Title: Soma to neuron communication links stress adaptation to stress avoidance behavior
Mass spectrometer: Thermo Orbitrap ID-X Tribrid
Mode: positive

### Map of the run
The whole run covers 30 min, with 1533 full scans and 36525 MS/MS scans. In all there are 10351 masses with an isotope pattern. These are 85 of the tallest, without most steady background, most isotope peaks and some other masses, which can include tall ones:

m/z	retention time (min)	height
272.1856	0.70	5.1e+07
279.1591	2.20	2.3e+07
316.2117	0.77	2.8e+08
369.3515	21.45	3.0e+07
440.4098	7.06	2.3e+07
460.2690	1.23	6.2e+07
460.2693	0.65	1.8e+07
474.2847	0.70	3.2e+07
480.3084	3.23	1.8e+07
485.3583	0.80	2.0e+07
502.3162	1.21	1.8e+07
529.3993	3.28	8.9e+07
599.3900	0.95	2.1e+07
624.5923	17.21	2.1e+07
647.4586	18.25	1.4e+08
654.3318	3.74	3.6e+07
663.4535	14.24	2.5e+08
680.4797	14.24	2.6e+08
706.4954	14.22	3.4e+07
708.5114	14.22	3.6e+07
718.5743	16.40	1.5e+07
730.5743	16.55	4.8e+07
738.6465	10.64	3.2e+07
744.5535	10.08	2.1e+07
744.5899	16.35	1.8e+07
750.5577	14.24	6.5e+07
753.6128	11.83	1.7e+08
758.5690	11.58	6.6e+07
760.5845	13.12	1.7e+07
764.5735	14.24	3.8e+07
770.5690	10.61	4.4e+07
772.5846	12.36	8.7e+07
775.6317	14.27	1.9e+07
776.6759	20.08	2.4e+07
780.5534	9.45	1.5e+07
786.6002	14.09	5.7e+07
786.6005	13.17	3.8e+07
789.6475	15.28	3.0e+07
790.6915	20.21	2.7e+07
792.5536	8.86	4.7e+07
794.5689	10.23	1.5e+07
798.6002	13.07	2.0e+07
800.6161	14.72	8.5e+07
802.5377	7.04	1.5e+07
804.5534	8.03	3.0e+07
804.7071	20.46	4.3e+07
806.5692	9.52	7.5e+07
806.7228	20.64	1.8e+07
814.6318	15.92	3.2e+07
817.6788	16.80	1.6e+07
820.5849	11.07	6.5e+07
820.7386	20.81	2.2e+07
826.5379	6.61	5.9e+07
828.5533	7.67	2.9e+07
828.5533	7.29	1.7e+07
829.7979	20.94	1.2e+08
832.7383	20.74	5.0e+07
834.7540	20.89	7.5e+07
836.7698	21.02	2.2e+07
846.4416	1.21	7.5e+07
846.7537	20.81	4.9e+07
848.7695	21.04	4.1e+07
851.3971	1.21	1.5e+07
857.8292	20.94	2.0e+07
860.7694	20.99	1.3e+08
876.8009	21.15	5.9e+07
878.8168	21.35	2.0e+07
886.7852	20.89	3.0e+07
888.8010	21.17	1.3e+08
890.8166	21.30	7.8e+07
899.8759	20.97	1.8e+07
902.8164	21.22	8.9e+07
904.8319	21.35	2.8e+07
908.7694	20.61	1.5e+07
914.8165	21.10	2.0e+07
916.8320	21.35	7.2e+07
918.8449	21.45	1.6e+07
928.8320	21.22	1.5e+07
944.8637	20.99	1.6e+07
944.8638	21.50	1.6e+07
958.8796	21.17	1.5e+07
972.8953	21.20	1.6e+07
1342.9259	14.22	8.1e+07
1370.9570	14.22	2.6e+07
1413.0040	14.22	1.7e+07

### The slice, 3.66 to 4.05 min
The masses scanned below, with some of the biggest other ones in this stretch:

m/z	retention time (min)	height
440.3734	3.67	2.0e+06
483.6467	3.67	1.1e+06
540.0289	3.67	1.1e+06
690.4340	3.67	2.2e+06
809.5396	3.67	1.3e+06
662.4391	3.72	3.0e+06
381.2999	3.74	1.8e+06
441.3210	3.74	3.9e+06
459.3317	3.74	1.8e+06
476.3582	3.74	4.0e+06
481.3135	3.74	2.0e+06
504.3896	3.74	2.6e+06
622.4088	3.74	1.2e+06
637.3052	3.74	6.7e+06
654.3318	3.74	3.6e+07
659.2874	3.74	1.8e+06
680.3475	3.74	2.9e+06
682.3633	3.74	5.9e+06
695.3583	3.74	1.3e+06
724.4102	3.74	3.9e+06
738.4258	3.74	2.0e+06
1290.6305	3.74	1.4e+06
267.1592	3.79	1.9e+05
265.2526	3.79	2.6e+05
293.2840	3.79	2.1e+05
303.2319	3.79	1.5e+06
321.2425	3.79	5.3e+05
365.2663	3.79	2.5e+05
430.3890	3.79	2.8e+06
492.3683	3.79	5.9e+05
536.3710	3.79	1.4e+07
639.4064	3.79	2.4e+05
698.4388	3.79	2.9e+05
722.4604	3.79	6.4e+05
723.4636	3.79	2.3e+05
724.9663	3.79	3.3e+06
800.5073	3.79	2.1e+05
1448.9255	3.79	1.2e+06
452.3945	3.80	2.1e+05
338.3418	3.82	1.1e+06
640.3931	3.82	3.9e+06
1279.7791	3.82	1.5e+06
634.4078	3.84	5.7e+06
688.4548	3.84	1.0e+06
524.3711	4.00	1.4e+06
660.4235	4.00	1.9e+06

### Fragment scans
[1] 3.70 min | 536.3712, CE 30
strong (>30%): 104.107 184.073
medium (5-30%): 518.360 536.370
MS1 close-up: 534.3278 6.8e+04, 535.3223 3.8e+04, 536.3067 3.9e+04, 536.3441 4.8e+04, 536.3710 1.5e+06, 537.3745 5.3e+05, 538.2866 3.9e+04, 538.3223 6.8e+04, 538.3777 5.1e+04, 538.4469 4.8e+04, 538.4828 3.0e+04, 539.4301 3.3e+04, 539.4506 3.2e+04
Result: [M+H]+ of LPC 19:1, C27H54NO7P (rule-based lipid annotation).
Peak formulas, by exact mass: m/z 536.370 C27H55NO7P+ precursor | m/z 518.360 C27H53NO6P+ | m/z 184.073 C5H15NO4P+ | m/z 104.107 C5H14NO+

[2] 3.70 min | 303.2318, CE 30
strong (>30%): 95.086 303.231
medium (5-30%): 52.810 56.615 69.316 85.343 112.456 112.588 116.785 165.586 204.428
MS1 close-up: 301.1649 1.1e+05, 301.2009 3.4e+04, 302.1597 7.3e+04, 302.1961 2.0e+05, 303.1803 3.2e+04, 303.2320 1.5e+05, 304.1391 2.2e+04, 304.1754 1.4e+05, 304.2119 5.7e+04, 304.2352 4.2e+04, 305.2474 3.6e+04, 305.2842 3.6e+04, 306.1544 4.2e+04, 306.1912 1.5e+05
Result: Ion formula C20H31O2+; adduct and structure open. This scan alone may not settle the call. Much of the strong signal is not assigned to this ion.

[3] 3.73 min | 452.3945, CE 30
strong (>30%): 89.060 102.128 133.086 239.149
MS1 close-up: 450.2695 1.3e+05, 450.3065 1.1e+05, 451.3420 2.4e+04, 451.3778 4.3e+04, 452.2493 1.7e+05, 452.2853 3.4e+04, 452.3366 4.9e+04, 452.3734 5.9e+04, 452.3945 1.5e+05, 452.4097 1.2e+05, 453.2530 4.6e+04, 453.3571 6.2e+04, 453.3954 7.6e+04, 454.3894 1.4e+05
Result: Tentative composition C24H54NO6+. (p = 0.72) The spectrum may be mixed.
Peak formulas, by exact mass: m/z 239.149 C10H23O6+

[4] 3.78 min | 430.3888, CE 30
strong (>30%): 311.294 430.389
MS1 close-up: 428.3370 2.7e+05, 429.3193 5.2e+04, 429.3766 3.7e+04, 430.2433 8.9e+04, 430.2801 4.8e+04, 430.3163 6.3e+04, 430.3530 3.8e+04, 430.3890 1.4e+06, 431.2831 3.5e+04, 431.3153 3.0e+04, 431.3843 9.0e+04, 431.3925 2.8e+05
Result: Tentative composition C25H52NO4+. (p = 0.89).
Chance of each structure for C25H52NO4 [M]+: bis(2-hydroxyethyl)-methyl-(2-octadecanoyloxyethyl)azanium, CCCCCCCCCCCCCCCCCC(=O)OCC[N+](C)(CCO)CCO: 0.21 | other: 0.79
Peak formulas, by exact mass: m/z 430.389 C25H52NO4+ precursor | m/z 311.294 C20H39O2+

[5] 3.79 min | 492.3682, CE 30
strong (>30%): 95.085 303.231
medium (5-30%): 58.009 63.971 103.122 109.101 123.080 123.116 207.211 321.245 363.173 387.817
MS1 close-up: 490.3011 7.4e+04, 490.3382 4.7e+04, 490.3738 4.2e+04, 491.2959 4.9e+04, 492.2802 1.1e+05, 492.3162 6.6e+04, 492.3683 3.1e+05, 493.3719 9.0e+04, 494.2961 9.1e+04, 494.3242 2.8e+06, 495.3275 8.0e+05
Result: Tentative composition C29H50NO5+. (p = 0.77).
Peak formulas, by exact mass: m/z 303.231 C20H31O2+ | m/z 207.211 C15H27+ | m/z 123.116 C9H15+ | m/z 123.080 C8H11O+ | m/z 109.101 C8H13+ | m/z 95.085 C7H11+

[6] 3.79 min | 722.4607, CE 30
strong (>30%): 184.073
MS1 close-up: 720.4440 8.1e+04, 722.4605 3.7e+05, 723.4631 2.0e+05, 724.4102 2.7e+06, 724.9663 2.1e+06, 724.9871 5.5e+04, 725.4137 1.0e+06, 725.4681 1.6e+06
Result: Tentatively the lipid PC 28:2;O3 (C36H68NO11P, [M+H]+). (p = 0.69).
Peak formulas, by exact mass: m/z 184.073 C5H15NO4P+

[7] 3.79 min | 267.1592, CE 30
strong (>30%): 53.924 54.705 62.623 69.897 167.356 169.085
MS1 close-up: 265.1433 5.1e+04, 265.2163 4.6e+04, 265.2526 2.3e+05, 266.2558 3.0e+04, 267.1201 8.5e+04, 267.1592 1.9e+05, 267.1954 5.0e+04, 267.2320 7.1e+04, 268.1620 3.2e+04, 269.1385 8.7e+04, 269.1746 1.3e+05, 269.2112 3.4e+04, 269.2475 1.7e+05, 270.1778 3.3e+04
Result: Tentative composition C15H23O4+. Much of the strong signal is not assigned to this ion. The spectrum may be mixed.

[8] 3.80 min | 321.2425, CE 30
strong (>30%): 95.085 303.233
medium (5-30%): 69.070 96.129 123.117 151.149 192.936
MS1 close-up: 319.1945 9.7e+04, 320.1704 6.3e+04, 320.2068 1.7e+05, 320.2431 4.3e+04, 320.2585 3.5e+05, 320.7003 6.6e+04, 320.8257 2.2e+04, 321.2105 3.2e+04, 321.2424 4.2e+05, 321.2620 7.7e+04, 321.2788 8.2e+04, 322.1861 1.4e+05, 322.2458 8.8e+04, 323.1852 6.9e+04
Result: C20H33O3+; most likely C20H32O3 as [M+H]+. No structure assigned. (p = 0.86).
Peak formulas, by exact mass: m/z 123.117 C9H15+ | m/z 95.085 C7H11+ | m/z 69.070 C5H9+

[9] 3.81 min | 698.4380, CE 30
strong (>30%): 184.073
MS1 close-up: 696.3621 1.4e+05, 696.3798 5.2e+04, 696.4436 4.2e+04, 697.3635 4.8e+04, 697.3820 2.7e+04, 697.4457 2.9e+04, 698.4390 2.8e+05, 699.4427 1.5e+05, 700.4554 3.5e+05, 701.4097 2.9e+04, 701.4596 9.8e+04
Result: Ion formula C35H66NNaO9P+; adduct and structure open. (p = 0.93) Likely class: Glycerophospholipids. This ion alone may not settle the call.

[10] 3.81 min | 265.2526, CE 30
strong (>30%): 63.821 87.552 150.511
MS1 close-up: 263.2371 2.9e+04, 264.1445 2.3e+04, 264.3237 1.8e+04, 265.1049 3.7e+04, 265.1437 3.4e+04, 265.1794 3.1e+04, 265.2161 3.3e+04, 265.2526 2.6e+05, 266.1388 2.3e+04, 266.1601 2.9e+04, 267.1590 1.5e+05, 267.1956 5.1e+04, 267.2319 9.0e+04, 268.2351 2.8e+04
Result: Ion formula C18H33O+; adduct and structure open. This scan alone may not settle the call. Much of the strong signal is not assigned to this ion.

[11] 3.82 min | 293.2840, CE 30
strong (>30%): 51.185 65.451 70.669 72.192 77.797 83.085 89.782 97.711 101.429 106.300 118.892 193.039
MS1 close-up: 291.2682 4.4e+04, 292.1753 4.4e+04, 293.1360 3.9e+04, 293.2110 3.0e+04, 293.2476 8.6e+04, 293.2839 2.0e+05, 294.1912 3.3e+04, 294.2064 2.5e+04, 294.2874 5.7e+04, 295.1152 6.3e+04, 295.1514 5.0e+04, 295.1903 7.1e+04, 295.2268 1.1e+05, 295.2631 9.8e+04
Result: Tentative composition C20H37O+. This ion alone may not settle the call. Much of the strong signal is not assigned to this ion.

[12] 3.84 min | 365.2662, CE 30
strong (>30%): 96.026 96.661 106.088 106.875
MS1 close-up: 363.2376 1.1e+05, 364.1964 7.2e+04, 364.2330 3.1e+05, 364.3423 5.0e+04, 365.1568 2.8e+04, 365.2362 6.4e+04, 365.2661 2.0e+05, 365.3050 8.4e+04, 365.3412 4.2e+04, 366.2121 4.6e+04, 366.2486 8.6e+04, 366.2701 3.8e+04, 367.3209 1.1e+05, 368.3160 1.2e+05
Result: Tentative composition C20H38NaO4+. This ion alone may not settle the call. Much of the strong signal is not assigned to this ion. The spectrum may be mixed.

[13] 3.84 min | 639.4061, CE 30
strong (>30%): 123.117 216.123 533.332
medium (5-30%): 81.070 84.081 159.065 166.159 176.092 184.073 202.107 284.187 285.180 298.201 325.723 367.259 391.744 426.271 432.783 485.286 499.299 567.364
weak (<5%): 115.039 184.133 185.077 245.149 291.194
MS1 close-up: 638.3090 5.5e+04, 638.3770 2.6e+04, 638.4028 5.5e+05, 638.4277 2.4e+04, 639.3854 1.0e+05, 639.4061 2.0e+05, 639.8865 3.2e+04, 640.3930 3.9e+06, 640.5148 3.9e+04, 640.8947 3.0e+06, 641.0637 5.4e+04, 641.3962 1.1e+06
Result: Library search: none. No formula scored well. Small ions: 166.159 C11H20N+, 159.065 C7H11O4+, 123.117 C9H15+, 84.081 C5H10N+, 81.070 C6H9+.

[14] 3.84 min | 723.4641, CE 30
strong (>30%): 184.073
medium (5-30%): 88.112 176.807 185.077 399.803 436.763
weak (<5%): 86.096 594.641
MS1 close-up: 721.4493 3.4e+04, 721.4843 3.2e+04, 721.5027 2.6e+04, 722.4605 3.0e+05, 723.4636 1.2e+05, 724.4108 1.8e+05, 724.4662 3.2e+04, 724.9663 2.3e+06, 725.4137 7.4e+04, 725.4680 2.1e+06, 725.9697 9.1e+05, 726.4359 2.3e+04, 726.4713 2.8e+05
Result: Tentatively the lipid PC 28:2;O3 (C36H68NO11P, [M+H]+). What was isolated is the M+1 isotope of that ion. (p = 0.63)

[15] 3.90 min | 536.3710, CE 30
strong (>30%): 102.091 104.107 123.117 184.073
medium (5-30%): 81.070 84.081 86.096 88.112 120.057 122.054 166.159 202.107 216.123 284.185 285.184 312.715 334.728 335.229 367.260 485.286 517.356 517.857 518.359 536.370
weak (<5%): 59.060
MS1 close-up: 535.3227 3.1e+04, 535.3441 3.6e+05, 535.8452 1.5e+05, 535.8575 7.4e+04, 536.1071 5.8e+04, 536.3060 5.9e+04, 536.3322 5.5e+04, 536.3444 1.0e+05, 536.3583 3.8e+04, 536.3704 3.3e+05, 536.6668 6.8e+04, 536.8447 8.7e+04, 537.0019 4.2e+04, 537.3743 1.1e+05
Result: C27H55NO7P+; most likely C27H54NO7P as [M+H]+. No structure assigned. (p = 0.85) Likely class: Glycerophospholipids. The spectrum may be mixed.
Peak formulas, by exact mass: m/z 536.370 C27H55NO7P+ precursor | m/z 518.359 C27H53NO6P+ | m/z 367.260 C18H40O5P+ | m/z 285.184 C19H25O2+ | m/z 284.185 C15H26NO4+ | m/z 216.123 C10H18NO4+ | m/z 202.107 C9H16NO4+ | m/z 184.073 C5H15NO4P+ | m/z 166.159 C11H20N+ | m/z 123.117 C9H15+ | m/z 104.107 C5H14NO+ | m/z 102.091 C5H12NO+ | m/z 88.112 C5H14N+ | m/z 86.096 C5H12N+ | m/z 84.081 C5H10N+ | m/z 81.070 C6H9+

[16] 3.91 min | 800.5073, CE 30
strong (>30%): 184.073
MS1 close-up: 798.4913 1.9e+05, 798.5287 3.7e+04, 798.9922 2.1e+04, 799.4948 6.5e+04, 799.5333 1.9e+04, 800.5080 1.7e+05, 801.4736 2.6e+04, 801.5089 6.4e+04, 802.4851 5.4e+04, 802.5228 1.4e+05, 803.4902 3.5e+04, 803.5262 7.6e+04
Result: Ion formula C42H75NO11P+; adduct and structure open. (p = 0.94).
Peak formulas, by exact mass: m/z 184.073 C5H15NO4P+

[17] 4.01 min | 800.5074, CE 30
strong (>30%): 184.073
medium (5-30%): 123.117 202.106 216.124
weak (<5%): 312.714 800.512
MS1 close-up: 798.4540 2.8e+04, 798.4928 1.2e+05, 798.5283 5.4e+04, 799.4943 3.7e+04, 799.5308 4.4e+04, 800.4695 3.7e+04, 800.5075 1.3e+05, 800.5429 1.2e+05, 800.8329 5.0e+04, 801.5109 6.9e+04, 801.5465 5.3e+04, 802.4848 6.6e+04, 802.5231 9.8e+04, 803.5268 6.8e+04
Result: Ion formula C42H75NO11P+; adduct and structure open. (p = 0.94).
Peak formulas, by exact mass: m/z 800.512 C42H75NO11P+ precursor | m/z 202.106 C9H16NO4+ | m/z 184.073 C5H15NO4P+ | m/z 123.117 C9H15+

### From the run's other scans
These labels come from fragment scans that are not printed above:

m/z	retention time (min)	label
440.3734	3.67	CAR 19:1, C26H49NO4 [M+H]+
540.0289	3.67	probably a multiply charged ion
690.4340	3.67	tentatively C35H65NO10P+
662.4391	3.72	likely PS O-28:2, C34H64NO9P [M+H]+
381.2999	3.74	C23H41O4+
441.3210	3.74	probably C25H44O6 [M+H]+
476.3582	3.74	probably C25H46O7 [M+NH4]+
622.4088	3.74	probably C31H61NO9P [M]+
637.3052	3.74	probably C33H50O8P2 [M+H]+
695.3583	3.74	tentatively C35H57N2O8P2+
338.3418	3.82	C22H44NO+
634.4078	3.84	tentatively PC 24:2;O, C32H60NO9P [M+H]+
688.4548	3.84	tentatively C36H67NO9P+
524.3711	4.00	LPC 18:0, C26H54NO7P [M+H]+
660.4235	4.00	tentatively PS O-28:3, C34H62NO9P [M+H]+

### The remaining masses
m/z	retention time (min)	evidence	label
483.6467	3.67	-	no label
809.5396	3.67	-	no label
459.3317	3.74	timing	probably [M+H]+ of the molecule that gives 476.3582 (C25H46O7)
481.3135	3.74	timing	probably [M+Na]+ of the molecule that gives 476.3582 (C25H46O7)
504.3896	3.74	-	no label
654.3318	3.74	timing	probably [M+NH4]+ of the molecule that gives 637.3052 (C33H50O8P2)
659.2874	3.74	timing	probably [M+Na]+ of the molecule that gives 637.3052 (C33H50O8P2)
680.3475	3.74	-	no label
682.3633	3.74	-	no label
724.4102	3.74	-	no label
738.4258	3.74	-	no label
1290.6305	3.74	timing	probably [2M+NH4]+ of the molecule that gives 637.3052 (C33H50O8P2)
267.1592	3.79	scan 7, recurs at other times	tentatively C15H23O4+ (the spectrum may be mixed) (perhaps background, or a peak's tail)
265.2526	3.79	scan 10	probably C18H33O+ (the spectrum may be mixed)
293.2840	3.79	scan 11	tentatively C20H37O+ (the spectrum may be mixed)
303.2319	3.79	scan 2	probably C20H31O2+ (the spectrum may be mixed)
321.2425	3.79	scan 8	probably C20H32O3 [M+H]+
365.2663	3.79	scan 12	tentatively C20H38NaO4+ (the spectrum may be mixed)
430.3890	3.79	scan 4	tentatively C25H52NO4+
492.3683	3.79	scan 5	tentatively C29H50NO5+
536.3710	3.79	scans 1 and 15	LPC 19:1, C27H54NO7P [M+H]+
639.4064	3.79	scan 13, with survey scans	probably an isotope peak of 638.4028
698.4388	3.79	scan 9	probably C35H66NNaO9P+
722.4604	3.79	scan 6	tentatively PC 28:2;O3, C36H68NO11P [M+H]+
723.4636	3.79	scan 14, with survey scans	probably an isotope peak of 722.4604
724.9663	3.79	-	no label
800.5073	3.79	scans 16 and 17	C42H75NO11P+
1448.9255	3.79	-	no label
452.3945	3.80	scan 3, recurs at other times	tentatively C24H54NO6+ (the spectrum may be mixed) (perhaps background, or a peak's tail)
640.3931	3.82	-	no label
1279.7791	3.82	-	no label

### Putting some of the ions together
- At 3.74 min, 4 masses probably come from one molecule, C33H50O8P2: 637.3052 [M+H]+, 659.2874 [M+Na]+, 654.3318 [M+NH4]+ and 1290.6305 [2M+NH4]+.
- At 3.74 min, 3 masses probably come from one molecule, C25H46O7: 476.3582 [M+NH4]+, 459.3317 [M+H]+ and 481.3135 [M+Na]+.